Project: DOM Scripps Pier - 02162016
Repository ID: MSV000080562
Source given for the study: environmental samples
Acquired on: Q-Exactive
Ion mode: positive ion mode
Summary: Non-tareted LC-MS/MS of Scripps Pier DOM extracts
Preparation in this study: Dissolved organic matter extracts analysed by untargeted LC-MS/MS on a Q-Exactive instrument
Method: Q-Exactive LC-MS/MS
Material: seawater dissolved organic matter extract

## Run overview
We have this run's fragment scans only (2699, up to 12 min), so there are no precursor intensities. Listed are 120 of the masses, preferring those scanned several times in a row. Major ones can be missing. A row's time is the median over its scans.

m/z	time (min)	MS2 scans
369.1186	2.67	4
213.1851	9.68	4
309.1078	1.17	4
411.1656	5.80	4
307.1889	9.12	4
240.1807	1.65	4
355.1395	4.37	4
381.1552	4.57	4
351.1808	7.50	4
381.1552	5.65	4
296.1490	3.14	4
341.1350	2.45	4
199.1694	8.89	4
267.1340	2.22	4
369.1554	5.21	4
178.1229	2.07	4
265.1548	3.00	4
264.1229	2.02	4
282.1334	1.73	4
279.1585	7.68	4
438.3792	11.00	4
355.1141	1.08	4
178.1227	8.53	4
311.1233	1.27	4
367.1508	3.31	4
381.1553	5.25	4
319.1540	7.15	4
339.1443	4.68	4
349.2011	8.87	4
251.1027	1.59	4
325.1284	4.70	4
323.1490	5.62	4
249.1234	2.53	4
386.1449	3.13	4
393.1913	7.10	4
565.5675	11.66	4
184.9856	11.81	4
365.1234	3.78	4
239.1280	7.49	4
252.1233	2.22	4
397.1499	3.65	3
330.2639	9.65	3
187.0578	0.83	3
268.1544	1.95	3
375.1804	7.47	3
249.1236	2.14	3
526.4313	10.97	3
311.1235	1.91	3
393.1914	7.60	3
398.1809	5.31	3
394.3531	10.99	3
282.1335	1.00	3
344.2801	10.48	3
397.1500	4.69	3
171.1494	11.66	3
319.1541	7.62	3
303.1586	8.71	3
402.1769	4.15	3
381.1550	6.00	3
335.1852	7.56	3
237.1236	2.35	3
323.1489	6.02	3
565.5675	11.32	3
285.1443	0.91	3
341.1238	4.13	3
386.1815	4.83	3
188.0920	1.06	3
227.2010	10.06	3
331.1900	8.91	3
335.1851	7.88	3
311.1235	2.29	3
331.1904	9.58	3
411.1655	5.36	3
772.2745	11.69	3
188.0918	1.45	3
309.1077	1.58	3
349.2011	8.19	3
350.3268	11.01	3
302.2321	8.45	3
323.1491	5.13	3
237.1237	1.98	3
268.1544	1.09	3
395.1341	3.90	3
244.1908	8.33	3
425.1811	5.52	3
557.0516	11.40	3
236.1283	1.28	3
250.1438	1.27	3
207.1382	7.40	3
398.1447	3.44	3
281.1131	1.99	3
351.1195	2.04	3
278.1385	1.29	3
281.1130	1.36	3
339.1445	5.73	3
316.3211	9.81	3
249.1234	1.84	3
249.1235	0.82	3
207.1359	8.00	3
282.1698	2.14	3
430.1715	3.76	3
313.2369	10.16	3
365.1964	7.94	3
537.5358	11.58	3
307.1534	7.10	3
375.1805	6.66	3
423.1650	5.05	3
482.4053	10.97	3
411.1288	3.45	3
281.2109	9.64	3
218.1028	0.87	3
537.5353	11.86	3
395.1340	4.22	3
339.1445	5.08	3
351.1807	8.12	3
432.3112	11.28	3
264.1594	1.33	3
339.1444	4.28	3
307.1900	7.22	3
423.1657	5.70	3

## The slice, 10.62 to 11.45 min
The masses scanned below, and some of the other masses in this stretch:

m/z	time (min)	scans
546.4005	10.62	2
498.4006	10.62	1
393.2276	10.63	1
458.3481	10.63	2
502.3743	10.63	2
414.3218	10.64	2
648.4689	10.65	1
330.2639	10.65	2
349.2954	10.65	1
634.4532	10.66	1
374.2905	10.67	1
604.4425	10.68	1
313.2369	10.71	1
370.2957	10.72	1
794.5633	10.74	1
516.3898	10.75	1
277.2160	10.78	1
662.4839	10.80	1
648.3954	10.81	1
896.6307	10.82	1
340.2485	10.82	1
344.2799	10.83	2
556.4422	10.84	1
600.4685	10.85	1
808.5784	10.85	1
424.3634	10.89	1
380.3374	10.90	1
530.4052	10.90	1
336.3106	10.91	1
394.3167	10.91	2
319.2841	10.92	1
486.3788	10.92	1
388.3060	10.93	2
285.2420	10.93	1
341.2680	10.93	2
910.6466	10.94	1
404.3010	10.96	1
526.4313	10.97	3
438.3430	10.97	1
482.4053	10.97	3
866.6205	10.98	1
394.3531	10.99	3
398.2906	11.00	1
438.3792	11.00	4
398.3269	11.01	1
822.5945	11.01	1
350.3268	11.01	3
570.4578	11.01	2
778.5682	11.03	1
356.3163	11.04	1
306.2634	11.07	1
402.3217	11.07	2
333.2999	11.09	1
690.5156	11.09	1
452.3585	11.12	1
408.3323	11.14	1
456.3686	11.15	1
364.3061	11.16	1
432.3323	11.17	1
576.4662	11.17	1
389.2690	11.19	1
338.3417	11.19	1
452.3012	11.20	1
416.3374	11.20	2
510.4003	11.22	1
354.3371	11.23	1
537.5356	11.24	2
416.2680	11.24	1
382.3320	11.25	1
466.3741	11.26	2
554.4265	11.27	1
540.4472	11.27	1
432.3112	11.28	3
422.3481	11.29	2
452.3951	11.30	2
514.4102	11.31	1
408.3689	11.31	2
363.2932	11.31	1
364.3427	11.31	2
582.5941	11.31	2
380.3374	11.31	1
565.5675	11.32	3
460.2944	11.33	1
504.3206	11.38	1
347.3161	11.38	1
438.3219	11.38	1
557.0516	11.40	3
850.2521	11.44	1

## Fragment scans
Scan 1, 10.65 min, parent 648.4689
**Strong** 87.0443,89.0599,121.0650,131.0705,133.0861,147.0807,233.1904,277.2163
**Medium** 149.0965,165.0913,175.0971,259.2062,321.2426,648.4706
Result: C34H66NO10+; most likely C34H62O10 as [M+NH4]+. No structure assigned. Estimated probability 0.92.
Peak assignments:
  m/z 648.4706 C34H66NO10+ (precursor)
  m/z 321.2426 C20H33O3+
  m/z 277.2163 C18H29O2+
  m/z 259.2062 C18H27O+
  m/z 233.1904 C16H25O+
  m/z 175.0971 C8H15O4+
  m/z 165.0913 C10H13O2+
  m/z 149.0965 C10H13O+
  m/z 147.0807 C10H11O+
  m/z 131.0705 C6H11O3+
  m/z 121.0650 C8H9O+
  m/z 87.0443 C4H7O2+

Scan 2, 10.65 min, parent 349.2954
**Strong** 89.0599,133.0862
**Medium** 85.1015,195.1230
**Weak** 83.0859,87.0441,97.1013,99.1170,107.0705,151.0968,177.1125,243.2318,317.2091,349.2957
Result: Ion formula C19H41O5+; adduct and structure open. Estimated probability 1.00.
Peak assignments:
  m/z 349.2957 C19H41O5+ (precursor)
  m/z 195.1230 C8H19O5+
  m/z 151.0968 C6H15O4+
  m/z 107.0705 C4H11O3+
  m/z 85.1015 C6H13+

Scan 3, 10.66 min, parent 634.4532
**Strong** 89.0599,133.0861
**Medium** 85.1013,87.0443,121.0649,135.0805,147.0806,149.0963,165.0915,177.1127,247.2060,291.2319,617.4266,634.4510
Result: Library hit: Nonoxynol-9; C33H60O10; [M+NH4]+; C(CCCC)CCCCc1ccc(OCCOCCOCCOCCOCCOCCOCCOCCOCCO)cc1. A positional isomer or stereoisomer could give the same spectrum.
Peak assignments:
  m/z 634.4510 C33H64NO10+ (precursor)
  m/z 617.4266 C33H61O10+ loss of NH3
  m/z 291.2319 C19H31O2+ from *CCOCCOc1ccc(CCCCCCCCC)cc1
  m/z 247.2060 C17H27O+ from *CCOc1ccc(CCCCCCCCC)cc1
  m/z 177.1127 C8H17O4+ from *CCOCCOCCOCCO
  m/z 165.0915 C10H13O2+
  m/z 149.0963 C10H13O+
  m/z 147.0806 C10H11O+
  m/z 135.0805 C9H11O+
  m/z 133.0861 C6H13O3+ from *CCOCCOCCO
  m/z 121.0649 C8H9O+
  m/z 89.0599 C4H9O2+ from *CCOCCO
  m/z 87.0443 C4H7O2+
  m/z 85.1013 C6H13+ from *CCCCCC

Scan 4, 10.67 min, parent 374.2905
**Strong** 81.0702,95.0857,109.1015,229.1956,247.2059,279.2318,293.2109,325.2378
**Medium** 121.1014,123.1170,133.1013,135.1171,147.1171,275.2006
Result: Ion formula C20H40NO5+; adduct and structure open. Estimated probability 1.00.
Peak assignments:
  m/z 325.2378 C19H33O4+
  m/z 293.2109 C18H29O3+
  m/z 279.2318 C18H31O2+
  m/z 275.2006 C18H27O2+
  m/z 247.2059 C17H27O+
  m/z 229.1956 C17H25+
  m/z 147.1171 C11H15+
  m/z 135.1171 C10H15+
  m/z 133.1013 C10H13+
  m/z 123.1170 C9H15+
  m/z 121.1014 C9H13+
  m/z 109.1015 C8H13+
  m/z 95.0857 C7H11+
  m/z 81.0702 C6H9+

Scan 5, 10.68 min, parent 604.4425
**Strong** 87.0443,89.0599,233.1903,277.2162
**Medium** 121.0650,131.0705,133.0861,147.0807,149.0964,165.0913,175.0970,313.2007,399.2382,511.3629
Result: C32H62NO9+; most likely C32H58O9 as [M+NH4]+. No structure assigned. Estimated probability 0.99.
Peak assignments:
  m/z 511.3629 C29H51O7+
  m/z 313.2007 C17H29O5+
  m/z 277.2162 C18H29O2+
  m/z 233.1903 C16H25O+
  m/z 175.0970 C8H15O4+
  m/z 165.0913 C10H13O2+
  m/z 149.0964 C10H13O+
  m/z 147.0807 C10H11O+
  m/z 131.0705 C6H11O3+
  m/z 121.0650 C8H9O+
  m/z 87.0443 C4H7O2+

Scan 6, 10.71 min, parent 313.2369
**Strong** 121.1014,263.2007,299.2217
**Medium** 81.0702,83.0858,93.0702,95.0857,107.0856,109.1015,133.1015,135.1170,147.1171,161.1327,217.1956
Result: C18H33O4+; most likely C18H32O4 as [M+H]+. No structure assigned. Estimated probability 0.83.
Peak assignments:
  m/z 299.2217 C17H31O4+ loss of CH2
  m/z 263.2007 C17H27O2+
  m/z 217.1956 C16H25+
  m/z 161.1327 C12H17+
  m/z 147.1171 C11H15+
  m/z 135.1170 C10H15+
  m/z 133.1015 C10H13+
  m/z 121.1014 C9H13+
  m/z 109.1015 C8H13+
  m/z 107.0856 C8H11+
  m/z 95.0857 C7H11+
  m/z 93.0702 C7H9+
  m/z 83.0858 C6H11+
  m/z 81.0702 C6H9+

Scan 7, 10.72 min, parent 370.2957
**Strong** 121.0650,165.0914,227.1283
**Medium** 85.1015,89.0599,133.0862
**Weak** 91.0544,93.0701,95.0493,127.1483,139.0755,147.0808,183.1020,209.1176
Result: C21H40NO4+; most likely C21H36O4 as [M+NH4]+. No structure assigned. Estimated probability 0.99. Class: Phenol ethers.
Chance of each structure for C21H36O4 [M+NH4]+:
  CCCCCCC(C)(C)c1ccc(OCCOCCOCCO)cc1 (29%)
  none of these (71%)
Peak assignments:
  m/z 227.1283 C12H19O4+
  m/z 165.0914 C10H13O2+
  m/z 147.0808 C10H11O+
  m/z 139.0755 C8H11O2+
  m/z 121.0650 C8H9O+
  m/z 93.0701 C7H9+
  m/z 85.1015 C6H13+

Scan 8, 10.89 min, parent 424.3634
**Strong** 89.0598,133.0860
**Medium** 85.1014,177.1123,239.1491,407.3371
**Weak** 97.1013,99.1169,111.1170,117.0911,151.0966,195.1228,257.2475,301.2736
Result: Likely Laureth-5, CCCCCCCCCCCCOCCOCCOCCOCCOCCO or a close isomer (C22H46O6, [M+NH4]+). Estimated probability 0.82. Class: Organooxygen compounds.
Peak assignments:
  m/z 407.3371 C22H47O6+ loss of NH3
  m/z 239.1491 C10H23O6+
  m/z 151.0966 C6H15O4+
  m/z 85.1014 C6H13+

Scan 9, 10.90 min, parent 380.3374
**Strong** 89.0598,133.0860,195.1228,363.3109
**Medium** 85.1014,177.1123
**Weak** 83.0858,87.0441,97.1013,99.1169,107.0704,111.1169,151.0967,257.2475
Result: Likely 3,6,9,12-Tetraoxatetracosan-1-ol, CCCCCCCCCCCCOCCOCCOCCOCCO or a close isomer (C20H42O5, [M+NH4]+). Estimated probability 0.83. Class: Organooxygen compounds.
Peak assignments:
  m/z 363.3109 C20H43O5+ loss of NH3
  m/z 195.1228 C8H19O5+
  m/z 151.0967 C6H15O4+
  m/z 107.0704 C4H11O3+
  m/z 85.1014 C6H13+

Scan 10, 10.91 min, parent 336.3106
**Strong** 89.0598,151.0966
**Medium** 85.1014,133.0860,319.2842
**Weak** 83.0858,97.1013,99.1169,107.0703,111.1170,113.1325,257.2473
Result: Likely Triethylene Glycol Monododecyl Ether, CCCCCCCCCCCCOCCOCCOCCO or a close isomer (C18H38O4, [M+NH4]+). Estimated probability 0.72. Class: Organooxygen compounds.
Peak assignments:
  m/z 319.2842 C18H39O4+ loss of NH3
  m/z 151.0966 C6H15O4+
  m/z 107.0703 C4H11O3+
  m/z 85.1014 C6H13+

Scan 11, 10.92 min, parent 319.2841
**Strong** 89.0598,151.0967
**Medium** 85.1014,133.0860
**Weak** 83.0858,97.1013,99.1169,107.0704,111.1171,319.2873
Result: Comes out with scan 10, and the two masses fit one molecule, C18H38O4, as [M+NH4]+ there and [M+H]+ here. Neutral formula C18H38O4 ([M+H]+); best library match Triethylene Glycol Monododecyl Ether, SMILES CCCCCCCCCCCCOCCOCCOCCO. Branching and double-bond position are not determined by this spectrum.
Peak assignments:
  m/z 319.2873 C18H39O4+ (precursor)
  m/z 151.0967 C6H15O4+
  m/z 111.1171 C8H15+
  m/z 107.0704 C4H11O3+
  m/z 99.1169 C7H15+
  m/z 97.1013 C7H13+
  m/z 85.1014 C6H13+

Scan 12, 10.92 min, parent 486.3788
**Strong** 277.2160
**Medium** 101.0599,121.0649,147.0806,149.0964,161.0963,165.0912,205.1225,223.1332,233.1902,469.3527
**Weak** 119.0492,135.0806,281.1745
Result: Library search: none. No formula scored well. Small ions: 149.0964 C10H13O+, 135.0806 C9H11O+, 121.0649 C8H9O+, 101.0599 C5H9O2+.

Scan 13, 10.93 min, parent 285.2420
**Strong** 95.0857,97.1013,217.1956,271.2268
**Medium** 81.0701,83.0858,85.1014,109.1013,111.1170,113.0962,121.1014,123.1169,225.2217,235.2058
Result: C17H33O3+; most likely C17H32O3 as [M+H]+. No structure assigned. Estimated probability 0.89.
Chance of each structure for C17H32O3 [M+H]+:
  methyl 12-oxohexadecanoate, CCCCC(=O)CCCCCCCCCCC(=O)OC (10%)
  methyl 11-oxohexadecanoate, CCCCCC(=O)CCCCCCCCCC(=O)OC (3%)
  none of these (87%)
Peak assignments:
  m/z 271.2268 C16H31O3+ loss of CH2
  m/z 235.2058 C16H27O+
  m/z 225.2217 C15H29O+ loss of C2H4O2
  m/z 217.1956 C16H25+
  m/z 123.1169 C9H15+
  m/z 121.1014 C9H13+
  m/z 113.0962 C7H13O+
  m/z 111.1170 C8H15+
  m/z 109.1013 C8H13+
  m/z 97.1013 C7H13+
  m/z 95.0857 C7H11+
  m/z 85.1014 C6H13+
  m/z 83.0858 C6H11+
  m/z 81.0701 C6H9+

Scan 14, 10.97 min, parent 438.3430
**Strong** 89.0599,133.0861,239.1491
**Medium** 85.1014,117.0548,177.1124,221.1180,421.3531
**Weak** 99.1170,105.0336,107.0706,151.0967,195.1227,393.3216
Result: Ion formula probably C22H48NO7+. Estimated probability 0.53.
Peak assignments:
  m/z 239.1491 C10H23O6+
  m/z 221.1180 C13H17O3+
  m/z 195.1227 C8H19O5+
  m/z 177.1124 C8H17O4+
  m/z 151.0967 C6H15O4+
  m/z 133.0861 C6H13O3+
  m/z 117.0548 C5H9O3+
  m/z 105.0336 C7H5O+
  m/z 89.0599 C4H9O2+
  m/z 85.1014 C6H13+

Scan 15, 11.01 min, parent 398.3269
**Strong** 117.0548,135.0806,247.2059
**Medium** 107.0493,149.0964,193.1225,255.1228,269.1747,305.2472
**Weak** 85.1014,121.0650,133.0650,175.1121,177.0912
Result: C23H44NO4+; most likely C23H40O4 as [M+NH4]+. No structure assigned. Estimated probability 0.80.
Peak assignments:
  m/z 305.2472 C20H33O2+
  m/z 269.1747 C15H25O4+
  m/z 193.1225 C12H17O2+
  m/z 177.0912 C11H13O2+
  m/z 175.1121 C12H15O+
  m/z 149.0964 C10H13O+
  m/z 135.0806 C9H11O+
  m/z 133.0650 C9H9O+
  m/z 121.0650 C8H9O+
  m/z 117.0548 C5H9O3+
  m/z 107.0493 C7H7O+
  m/z 85.1014 C6H13+

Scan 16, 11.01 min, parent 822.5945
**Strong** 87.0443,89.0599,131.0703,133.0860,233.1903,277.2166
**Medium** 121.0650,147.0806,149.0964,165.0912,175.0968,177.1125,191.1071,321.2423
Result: C43H84NO13+; most likely C43H80O13 as [M+NH4]+. No structure assigned. Estimated probability 0.79.
Peak assignments:
  m/z 321.2423 C20H33O3+
  m/z 277.2166 C18H29O2+
  m/z 233.1903 C16H25O+
  m/z 191.1071 C12H15O2+
  m/z 177.1125 C8H17O4+
  m/z 175.0968 C8H15O4+
  m/z 165.0912 C10H13O2+
  m/z 149.0964 C10H13O+
  m/z 147.0806 C10H11O+
  m/z 133.0860 C6H13O3+
  m/z 131.0703 C6H11O3+
  m/z 121.0650 C8H9O+
  m/z 89.0599 C4H9O2+
  m/z 87.0443 C4H7O2+

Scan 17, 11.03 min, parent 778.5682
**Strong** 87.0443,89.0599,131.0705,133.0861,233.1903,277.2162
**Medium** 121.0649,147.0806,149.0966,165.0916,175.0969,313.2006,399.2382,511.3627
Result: Ion formula probably C41H80NO12+. Estimated probability 0.80.
Peak assignments:
  m/z 399.2382 C21H35O7+
  m/z 313.2006 C17H29O5+
  m/z 277.2162 C18H29O2+
  m/z 233.1903 C16H25O+
  m/z 175.0969 C8H15O4+
  m/z 165.0916 C10H13O2+
  m/z 149.0966 C10H13O+
  m/z 147.0806 C10H11O+
  m/z 131.0705 C6H11O3+
  m/z 121.0649 C8H9O+
  m/z 87.0443 C4H7O2+

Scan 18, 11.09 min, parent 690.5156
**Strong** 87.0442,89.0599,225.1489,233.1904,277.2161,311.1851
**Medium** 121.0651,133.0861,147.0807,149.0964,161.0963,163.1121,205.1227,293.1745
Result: C37H72NO10+; most likely C37H68O10 as [M+NH4]+. No structure assigned. Estimated probability 0.89.
Peak assignments:
  m/z 311.1851 C17H27O5+
  m/z 293.1745 C17H25O4+
  m/z 277.2161 C18H29O2+
  m/z 233.1904 C16H25O+
  m/z 225.1489 C13H21O3+
  m/z 205.1227 C13H17O2+
  m/z 163.1121 C11H15O+
  m/z 161.0963 C11H13O+
  m/z 149.0964 C10H13O+
  m/z 147.0807 C10H11O+
  m/z 121.0651 C8H9O+
  m/z 87.0442 C4H7O2+

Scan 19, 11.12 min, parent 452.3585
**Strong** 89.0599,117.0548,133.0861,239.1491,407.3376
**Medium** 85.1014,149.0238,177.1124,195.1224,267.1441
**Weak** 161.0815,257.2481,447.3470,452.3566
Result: Tentatively CCCCCCCCCCCCOCCOCCOCCOCCOCC(=O)OC or a related isomer (C23H46O7, [M+NH4]+). Estimated probability 0.57. Class: Carboxylic acids and derivatives.
Peak assignments:
  m/z 452.3566 C23H50NO7+ (precursor)
  m/z 407.3376 C22H47O6+ loss of CH3NO
  m/z 267.1441 C11H23O7+
  m/z 257.2481 C16H33O2+
  m/z 239.1491 C10H23O6+
  m/z 195.1224 C8H19O5+
  m/z 177.1124 C8H17O4+
  m/z 161.0815 C7H13O4+
  m/z 133.0861 C6H13O3+
  m/z 117.0548 C5H9O3+
  m/z 89.0599 C4H9O2+
  m/z 85.1014 C6H13+

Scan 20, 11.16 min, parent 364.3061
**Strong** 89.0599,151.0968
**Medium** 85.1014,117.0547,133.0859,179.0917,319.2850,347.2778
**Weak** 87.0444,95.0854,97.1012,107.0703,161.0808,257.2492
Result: Tentatively 2-[2-(2-dodecoxyethoxy)ethoxy]ethyl formate, CCCCCCCCCCCCOCCOCCOCCOC=O or a related isomer (C19H38O5, [M+NH4]+). Estimated probability 0.60.
Peak assignments:
  m/z 319.2850 C18H39O4+ loss of CH3NO
  m/z 179.0917 C7H15O5+
  m/z 161.0808 C7H13O4+
  m/z 151.0968 C6H15O4+
  m/z 117.0547 C5H9O3+
  m/z 107.0703 C4H11O3+
  m/z 85.1014 C6H13+

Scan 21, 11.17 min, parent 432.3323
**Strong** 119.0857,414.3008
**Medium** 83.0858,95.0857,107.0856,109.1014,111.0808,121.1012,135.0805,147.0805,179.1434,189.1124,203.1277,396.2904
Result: Ion formula probably C23H46NO6+. This scan alone may not settle the call. Estimated probability 0.80.
Peak assignments:
  m/z 203.1277 C10H19O4+
  m/z 189.1124 C9H17O4+
  m/z 179.1434 C12H19O+
  m/z 147.0805 C10H11O+
  m/z 135.0805 C9H11O+
  m/z 121.1012 C9H13+
  m/z 119.0857 C9H11+
  m/z 111.0808 C7H11O+
  m/z 109.1014 C8H13+
  m/z 107.0856 C8H11+
  m/z 95.0857 C7H11+
  m/z 83.0858 C6H11+

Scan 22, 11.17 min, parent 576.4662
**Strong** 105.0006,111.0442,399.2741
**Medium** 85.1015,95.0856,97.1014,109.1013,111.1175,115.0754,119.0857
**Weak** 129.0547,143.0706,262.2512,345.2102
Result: Ion formula probably C32H66NO5S+. Estimated probability 0.78.
Peak assignments:
  m/z 143.0706 C7H11O3+
  m/z 129.0547 C6H9O3+
  m/z 119.0857 C9H11+
  m/z 115.0754 C6H11O2+
  m/z 111.1175 C8H15+
  m/z 111.0442 C6H7O2+
  m/z 109.1013 C8H13+
  m/z 105.0006 C3H5O2S+
  m/z 97.1014 C7H13+
  m/z 95.0856 C7H11+
  m/z 85.1015 C6H13+

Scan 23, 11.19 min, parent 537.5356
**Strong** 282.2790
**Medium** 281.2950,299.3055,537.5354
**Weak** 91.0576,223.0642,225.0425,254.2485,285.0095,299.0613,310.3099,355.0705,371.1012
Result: Tentatively N-[2-(hexadecanoylamino)ethyl]hexadecanamide, CCCCCCCCCCCCCCCC(=O)NCCNC(=O)CCCCCCCCCCCCCCC or a related isomer (C34H68N2O2, [M+H]+). Estimated probability 0.57. Class: Fatty Acyls.
Peak assignments:
  m/z 537.5354 C34H69N2O2+ (precursor)
  m/z 299.3055 C18H39N2O+
  m/z 282.2790 C18H36NO+
  m/z 281.2950 C18H37N2+

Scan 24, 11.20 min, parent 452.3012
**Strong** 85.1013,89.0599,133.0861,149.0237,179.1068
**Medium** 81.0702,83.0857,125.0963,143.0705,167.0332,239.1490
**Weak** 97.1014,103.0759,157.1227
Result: Ion formula probably C25H42NO6+. Estimated probability 0.65.
Peak assignments:
  m/z 239.1490 C10H23O6+
  m/z 179.1068 C11H15O2+
  m/z 167.0332 C8H7O4+
  m/z 157.1227 C9H17O2+
  m/z 149.0237 C8H5O3+
  m/z 143.0705 C7H11O3+
  m/z 125.0963 C8H13O+
  m/z 103.0759 C5H11O2+
  m/z 97.1014 C7H13+
  m/z 85.1013 C6H13+
  m/z 83.0857 C6H11+
  m/z 81.0702 C6H9+

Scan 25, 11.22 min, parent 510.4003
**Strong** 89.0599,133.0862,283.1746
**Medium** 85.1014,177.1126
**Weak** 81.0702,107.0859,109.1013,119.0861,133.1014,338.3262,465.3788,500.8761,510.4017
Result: C26H56NO8+; most likely C26H52O8 as [M+NH4]+. No structure assigned. Estimated probability 0.72.
Peak assignments:
  m/z 510.4017 C26H56NO8+ (precursor)
  m/z 465.3788 C25H53O7+ loss of CH3NO
  m/z 283.1746 C12H27O7+
  m/z 177.1126 C8H17O4+
  m/z 133.1014 C10H13+
  m/z 133.0862 C6H13O3+
  m/z 119.0861 C9H11+
  m/z 109.1013 C8H13+
  m/z 107.0859 C8H11+
  m/z 89.0599 C4H9O2+
  m/z 85.1014 C6H13+
  m/z 81.0702 C6H9+

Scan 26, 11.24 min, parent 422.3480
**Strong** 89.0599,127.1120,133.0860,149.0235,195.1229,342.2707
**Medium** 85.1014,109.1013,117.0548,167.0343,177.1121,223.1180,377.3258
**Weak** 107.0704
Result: C22H48NO6+; most likely C22H44O6 as [M+NH4]+. No structure assigned. Estimated probability 0.89.
Peak assignments:
  m/z 377.3258 C21H45O5+ loss of CH3NO
  m/z 223.1180 C9H19O6+
  m/z 195.1229 C8H19O5+
  m/z 127.1120 C8H15O+
  m/z 117.0548 C5H9O3+
  m/z 109.1013 C8H13+
  m/z 107.0704 C4H11O3+
  m/z 85.1014 C6H13+

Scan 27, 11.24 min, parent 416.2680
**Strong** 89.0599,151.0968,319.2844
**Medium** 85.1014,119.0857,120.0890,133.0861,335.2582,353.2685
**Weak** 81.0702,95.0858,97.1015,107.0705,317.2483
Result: Tentatively 2-[2-(2-dodecoxyethoxy)ethoxy]ethyl hydrogen sulfate, CCCCCCCCCCCCOCCOCCOCCOS(=O)(=O)O or a related isomer (C18H38O7S, [M+NH4]+). Estimated probability 0.68. Class: Organic sulfuric acids and derivatives.
Peak assignments:
  m/z 319.2844 C18H39O4+ loss of H3NO3S
  m/z 151.0968 C6H15O4+
  m/z 133.0861 C6H13O3+
  m/z 119.0857 C9H11+
  m/z 107.0705 C4H11O3+
  m/z 97.1015 C7H13+
  m/z 95.0858 C7H11+
  m/z 89.0599 C4H9O2+
  m/z 85.1014 C6H13+
  m/z 81.0702 C6H9+

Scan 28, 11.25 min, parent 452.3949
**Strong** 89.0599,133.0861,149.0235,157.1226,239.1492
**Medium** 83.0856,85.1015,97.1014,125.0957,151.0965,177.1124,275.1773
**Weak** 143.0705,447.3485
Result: Tentatively CCCCCCCCCCCCCCOCCOCCOCCOCCOCCO or a related isomer (C24H50O6, [M+NH4]+). Estimated probability 0.52. Class: Organooxygen compounds.
Chance of each structure for C24H50O6 [M+NH4]+:
  CCCCCCCCCCCCCCOCCOCCOCCOCCOCCO (32%)
  none of these (68%)
Peak assignments:
  m/z 239.1492 C10H23O6+
  m/z 157.1226 C9H17O2+
  m/z 151.0965 C6H15O4+
  m/z 125.0957 C8H13O+
  m/z 97.1014 C7H13+
  m/z 85.1015 C6H13+
  m/z 83.0856 C6H11+

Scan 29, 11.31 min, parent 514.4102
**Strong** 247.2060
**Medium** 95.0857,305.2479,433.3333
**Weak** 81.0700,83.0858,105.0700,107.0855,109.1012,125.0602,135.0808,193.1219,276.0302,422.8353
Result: C29H56NO6+; most likely C29H52O6 as [M+NH4]+. No structure assigned. Estimated probability 0.83.
Peak assignments:
  m/z 433.3333 C27H45O4+
  m/z 247.2060 C17H27O+
  m/z 193.1219 C12H17O2+
  m/z 135.0808 C9H11O+
  m/z 125.0602 C7H9O2+
  m/z 109.1012 C8H13+
  m/z 107.0855 C8H11+
  m/z 105.0700 C8H9+
  m/z 95.0857 C7H11+
  m/z 83.0858 C6H11+
  m/z 81.0700 C6H9+

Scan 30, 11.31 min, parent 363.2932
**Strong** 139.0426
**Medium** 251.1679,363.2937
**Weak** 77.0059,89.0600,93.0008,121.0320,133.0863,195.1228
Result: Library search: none. Candidate ion formulas, none certain: C20H43O3S+, score 0.76. If right, neutral C20H42O3S, [M+H]+. Assuming C20H43O3S+: fragment formulas: 251.1679 C12H27O3S+, 139.0426 C4H11O3S+, 93.0008 C2H5O2S+, 77.0059 C2H5OS+.

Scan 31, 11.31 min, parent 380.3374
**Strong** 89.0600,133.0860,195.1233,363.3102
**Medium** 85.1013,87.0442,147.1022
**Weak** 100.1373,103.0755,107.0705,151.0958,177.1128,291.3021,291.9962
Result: Likely 3,6,9,12-Tetraoxatetracosan-1-ol, CCCCCCCCCCCCOCCOCCOCCOCCO or a close isomer (C20H42O5, [M+NH4]+). Estimated probability 0.82. Class: Organooxygen compounds.
Peak assignments:
  m/z 363.3102 C20H43O5+ loss of NH3
  m/z 195.1233 C8H19O5+
  m/z 151.0958 C6H15O4+
  m/z 147.1022 C7H15O3+
  m/z 107.0705 C4H11O3+
  m/z 103.0755 C5H11O2+
  m/z 87.0442 C4H7O2+
  m/z 85.1013 C6H13+

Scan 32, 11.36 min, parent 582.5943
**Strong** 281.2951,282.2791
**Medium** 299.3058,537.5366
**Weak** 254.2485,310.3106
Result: Tentatively N-[2-(hexadecanoylamino)ethyl]octadecanamide, CCCCCCCCCCCCCCCCCC(=O)NCCNC(=O)CCCCCCCCCCCCCCC or a related isomer (C36H72N2O2, [M+NH4]+). Estimated probability 0.65.
Peak assignments:
  m/z 537.5366 C34H69N2O2+ loss of C2H7N
  m/z 299.3058 C18H39N2O+
  m/z 282.2791 C18H36NO+
  m/z 281.2951 C18H37N2+

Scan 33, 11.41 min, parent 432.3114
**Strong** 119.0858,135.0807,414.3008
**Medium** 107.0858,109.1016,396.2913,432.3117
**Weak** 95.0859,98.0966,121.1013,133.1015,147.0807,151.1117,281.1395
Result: Ion formula C26H42NO4+; adduct and structure open. Estimated probability 1.00.
Peak assignments:
  m/z 432.3117 C26H42NO4+ (precursor)
  m/z 414.3008 C26H40NO3+ loss of H2O
  m/z 396.2913 C26H38NO2+ loss of 2 H2O
  m/z 151.1117 C10H15O+
  m/z 147.0807 C10H11O+
  m/z 135.0807 C9H11O+
  m/z 133.1015 C10H13+
  m/z 121.1013 C9H13+
  m/z 119.0858 C9H11+
  m/z 109.1016 C8H13+
  m/z 107.0858 C8H11+
  m/z 98.0966 C6H12N+
  m/z 95.0859 C7H11+

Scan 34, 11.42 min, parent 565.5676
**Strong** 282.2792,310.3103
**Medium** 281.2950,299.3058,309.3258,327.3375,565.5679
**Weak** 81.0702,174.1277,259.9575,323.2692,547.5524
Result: Appears at about the same time as scan 32, and the two masses fit one molecule, C36H72N2O2, as [M+NH4]+ there and [M+H]+ here. Likely N-[2-(hexadecanoylamino)ethyl]octadecanamide, CCCCCCCCCCCCCCCCCC(=O)NCCNC(=O)CCCCCCCCCCCCCCC or a close isomer (C36H72N2O2, [M+H]+). Estimated probability 0.73. Class: Fatty Acyls.
Peak assignments:
  m/z 565.5679 C36H73N2O2+ (precursor)
  m/z 327.3375 C20H43N2O+
  m/z 310.3103 C20H40NO+
  m/z 309.3258 C20H41N2+
  m/z 299.3058 C18H39N2O+
  m/z 282.2792 C18H36NO+
  m/z 281.2950 C18H37N2+
  m/z 174.1277 C12H16N+

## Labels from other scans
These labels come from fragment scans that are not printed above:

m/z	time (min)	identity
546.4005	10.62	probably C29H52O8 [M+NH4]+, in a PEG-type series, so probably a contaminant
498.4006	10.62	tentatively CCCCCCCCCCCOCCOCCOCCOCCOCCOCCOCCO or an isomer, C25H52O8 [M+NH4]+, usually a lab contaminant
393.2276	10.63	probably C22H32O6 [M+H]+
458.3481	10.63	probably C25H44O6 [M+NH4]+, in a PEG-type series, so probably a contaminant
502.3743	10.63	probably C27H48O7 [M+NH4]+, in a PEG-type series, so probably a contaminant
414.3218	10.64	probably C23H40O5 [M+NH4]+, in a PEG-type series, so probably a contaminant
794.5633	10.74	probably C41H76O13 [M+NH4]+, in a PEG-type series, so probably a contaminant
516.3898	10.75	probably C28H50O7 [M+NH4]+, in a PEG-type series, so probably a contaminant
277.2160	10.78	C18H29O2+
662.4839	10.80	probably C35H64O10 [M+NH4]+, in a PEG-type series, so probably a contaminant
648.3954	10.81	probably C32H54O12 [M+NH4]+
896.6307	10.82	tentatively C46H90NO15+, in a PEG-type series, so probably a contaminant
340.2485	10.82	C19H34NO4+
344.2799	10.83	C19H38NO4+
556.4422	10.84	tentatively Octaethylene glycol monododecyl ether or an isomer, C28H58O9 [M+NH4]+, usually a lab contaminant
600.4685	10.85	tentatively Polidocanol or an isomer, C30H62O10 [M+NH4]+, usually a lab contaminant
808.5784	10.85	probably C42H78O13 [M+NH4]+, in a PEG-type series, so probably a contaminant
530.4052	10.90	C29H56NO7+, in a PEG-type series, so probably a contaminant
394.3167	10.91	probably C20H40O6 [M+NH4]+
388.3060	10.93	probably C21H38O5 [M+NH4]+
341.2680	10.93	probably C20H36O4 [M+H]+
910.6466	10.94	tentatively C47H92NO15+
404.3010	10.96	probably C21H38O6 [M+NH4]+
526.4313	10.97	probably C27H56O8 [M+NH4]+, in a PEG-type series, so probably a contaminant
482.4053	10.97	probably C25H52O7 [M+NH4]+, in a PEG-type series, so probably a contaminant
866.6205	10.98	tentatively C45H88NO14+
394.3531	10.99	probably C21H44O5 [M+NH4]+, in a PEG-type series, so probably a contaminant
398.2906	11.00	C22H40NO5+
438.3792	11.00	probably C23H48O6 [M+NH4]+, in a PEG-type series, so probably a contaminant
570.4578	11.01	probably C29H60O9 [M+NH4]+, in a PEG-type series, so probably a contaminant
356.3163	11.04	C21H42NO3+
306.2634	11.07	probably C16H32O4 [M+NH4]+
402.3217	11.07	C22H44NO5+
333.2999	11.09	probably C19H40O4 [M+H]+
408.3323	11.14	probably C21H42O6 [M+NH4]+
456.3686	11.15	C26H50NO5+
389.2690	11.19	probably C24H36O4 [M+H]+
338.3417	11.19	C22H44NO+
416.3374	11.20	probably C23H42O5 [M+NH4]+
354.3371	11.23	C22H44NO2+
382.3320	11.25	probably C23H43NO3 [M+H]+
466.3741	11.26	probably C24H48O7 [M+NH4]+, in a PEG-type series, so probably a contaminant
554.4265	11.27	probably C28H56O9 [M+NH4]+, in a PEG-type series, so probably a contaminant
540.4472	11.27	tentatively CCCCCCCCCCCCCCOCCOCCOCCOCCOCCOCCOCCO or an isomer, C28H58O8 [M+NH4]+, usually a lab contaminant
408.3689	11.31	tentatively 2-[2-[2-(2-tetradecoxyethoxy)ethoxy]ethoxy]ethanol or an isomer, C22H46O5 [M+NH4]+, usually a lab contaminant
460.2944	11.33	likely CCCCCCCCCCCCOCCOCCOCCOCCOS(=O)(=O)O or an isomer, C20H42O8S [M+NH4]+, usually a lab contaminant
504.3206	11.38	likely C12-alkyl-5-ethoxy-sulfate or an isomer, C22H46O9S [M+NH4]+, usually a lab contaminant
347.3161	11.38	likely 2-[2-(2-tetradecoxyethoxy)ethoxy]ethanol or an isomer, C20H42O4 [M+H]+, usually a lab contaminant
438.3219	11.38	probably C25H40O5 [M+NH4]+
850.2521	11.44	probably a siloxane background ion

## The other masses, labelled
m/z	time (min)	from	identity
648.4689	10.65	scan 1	probably C34H62O10 [M+NH4]+, in a PEG-type series, so probably a contaminant
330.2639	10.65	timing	probably [M+NH4]+ of the molecule that gives 313.2369 (C18H32O4)
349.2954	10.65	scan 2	C19H41O5+
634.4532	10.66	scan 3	putatively Nonoxynol-9, C33H60O10 [M+NH4]+, usually a lab contaminant
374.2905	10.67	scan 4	C20H40NO5+
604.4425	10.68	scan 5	probably C32H58O9 [M+NH4]+, in a PEG-type series, so probably a contaminant
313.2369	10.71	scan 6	probably C18H32O4 [M+H]+
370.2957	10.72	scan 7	probably C21H36O4 [M+NH4]+, in a PEG-type series, so probably a contaminant
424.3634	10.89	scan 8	likely Laureth-5 or an isomer, C22H46O6 [M+NH4]+, usually a lab contaminant
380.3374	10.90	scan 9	likely 3,6,9,12-Tetraoxatetracosan-1-ol or an isomer, C20H42O5 [M+NH4]+, usually a lab contaminant
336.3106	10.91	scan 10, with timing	probably [M+NH4]+ of the molecule that gives 319.2841 (putatively Triethylene Glycol Monododecyl Ether or an isomer), usually a lab contaminant
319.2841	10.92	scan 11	putatively Triethylene Glycol Monododecyl Ether or an isomer, C18H38O4 [M+H]+, usually a lab contaminant
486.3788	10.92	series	probably a PEG-type polymer or detergent, in a series with steps of C2H4O
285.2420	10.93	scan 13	probably C17H32O3 [M+H]+
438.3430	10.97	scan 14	tentatively C22H48NO7+
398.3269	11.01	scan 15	probably C23H40O4 [M+NH4]+
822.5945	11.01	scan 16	probably C43H80O13 [M+NH4]+
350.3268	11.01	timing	probably [M+NH4]+ of the molecule that gives 333.2999 (C19H40O4)
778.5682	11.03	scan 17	tentatively C41H80NO12+
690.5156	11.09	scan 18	probably C37H68O10 [M+NH4]+
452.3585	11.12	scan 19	tentatively CCCCCCCCCCCCOCCOCCOCCOCCOCC(=O)OC or an isomer, C23H46O7 [M+NH4]+, usually a lab contaminant
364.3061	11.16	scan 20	tentatively 2-[2-(2-dodecoxyethoxy)ethoxy]ethyl formate or an isomer, C19H38O5 [M+NH4]+, usually a lab contaminant
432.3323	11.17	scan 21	tentatively C23H46NO6+
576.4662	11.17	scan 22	tentatively C32H66NO5S+
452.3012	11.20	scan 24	tentatively C25H42NO6+
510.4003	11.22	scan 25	probably C26H52O8 [M+NH4]+, in a PEG-type series, so probably a contaminant
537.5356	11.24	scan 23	tentatively N-[2-(hexadecanoylamino)ethyl]hexadecanamide or an isomer, C34H68N2O2 [M+H]+, usually a lab contaminant
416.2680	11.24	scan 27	tentatively 2-[2-(2-dodecoxyethoxy)ethoxy]ethyl hydrogen sulfate or an isomer, C18H38O7S [M+NH4]+, usually a lab contaminant
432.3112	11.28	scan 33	C26H42NO4+
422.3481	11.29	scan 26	probably C22H44O6 [M+NH4]+, in a PEG-type series, so probably a contaminant
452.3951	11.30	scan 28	tentatively CCCCCCCCCCCCCCOCCOCCOCCOCCOCCO or an isomer, C24H50O6 [M+NH4]+, usually a lab contaminant
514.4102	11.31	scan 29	probably C29H52O6 [M+NH4]+
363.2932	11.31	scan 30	unlabelled
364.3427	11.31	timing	probably [M+NH4]+ of the molecule that gives 347.3161 (likely 2-[2-(2-tetradecoxyethoxy)ethoxy]ethanol or an isomer), usually a lab contaminant
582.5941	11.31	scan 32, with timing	probably [M+NH4]+ of the molecule that gives 565.5675 (likely N-[2-(hexadecanoylamino)ethyl]octadecanamide or an isomer), usually a lab contaminant
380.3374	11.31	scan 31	likely 3,6,9,12-Tetraoxatetracosan-1-ol or an isomer, C20H42O5 [M+NH4]+, usually a lab contaminant
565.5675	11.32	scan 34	likely N-[2-(hexadecanoylamino)ethyl]octadecanamide or an isomer, C36H72N2O2 [M+H]+, usually a lab contaminant
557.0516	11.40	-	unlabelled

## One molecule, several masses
- At 10.71 min, 2 masses probably come from one molecule, C18H32O4: 313.2369 [M+H]+ and 330.2639 [M+NH4]+.
- At 10.92 min, 2 masses probably come from one molecule, putatively Triethylene Glycol Monododecyl Ether or an isomer (C18H38O4), usually a lab contaminant: 319.2841 [M+H]+ and 336.3106 [M+NH4]+.
- At 11.09 min, 2 masses probably come from one molecule, C19H40O4: 333.2999 [M+H]+ and 350.3268 [M+NH4]+.
- At 11.32 min, 2 masses probably come from one molecule, likely N-[2-(hexadecanoylamino)ethyl]octadecanamide or an isomer (C36H72N2O2), usually a lab contaminant: 565.5675 [M+H]+ and 582.5941 [M+NH4]+.
- At 11.38 min, 2 masses probably come from one molecule, likely 2-[2-(2-tetradecoxyethoxy)ethoxy]ethanol or an isomer (C20H42O4), usually a lab contaminant: 347.3161 [M+H]+ and 364.3427 [M+NH4]+.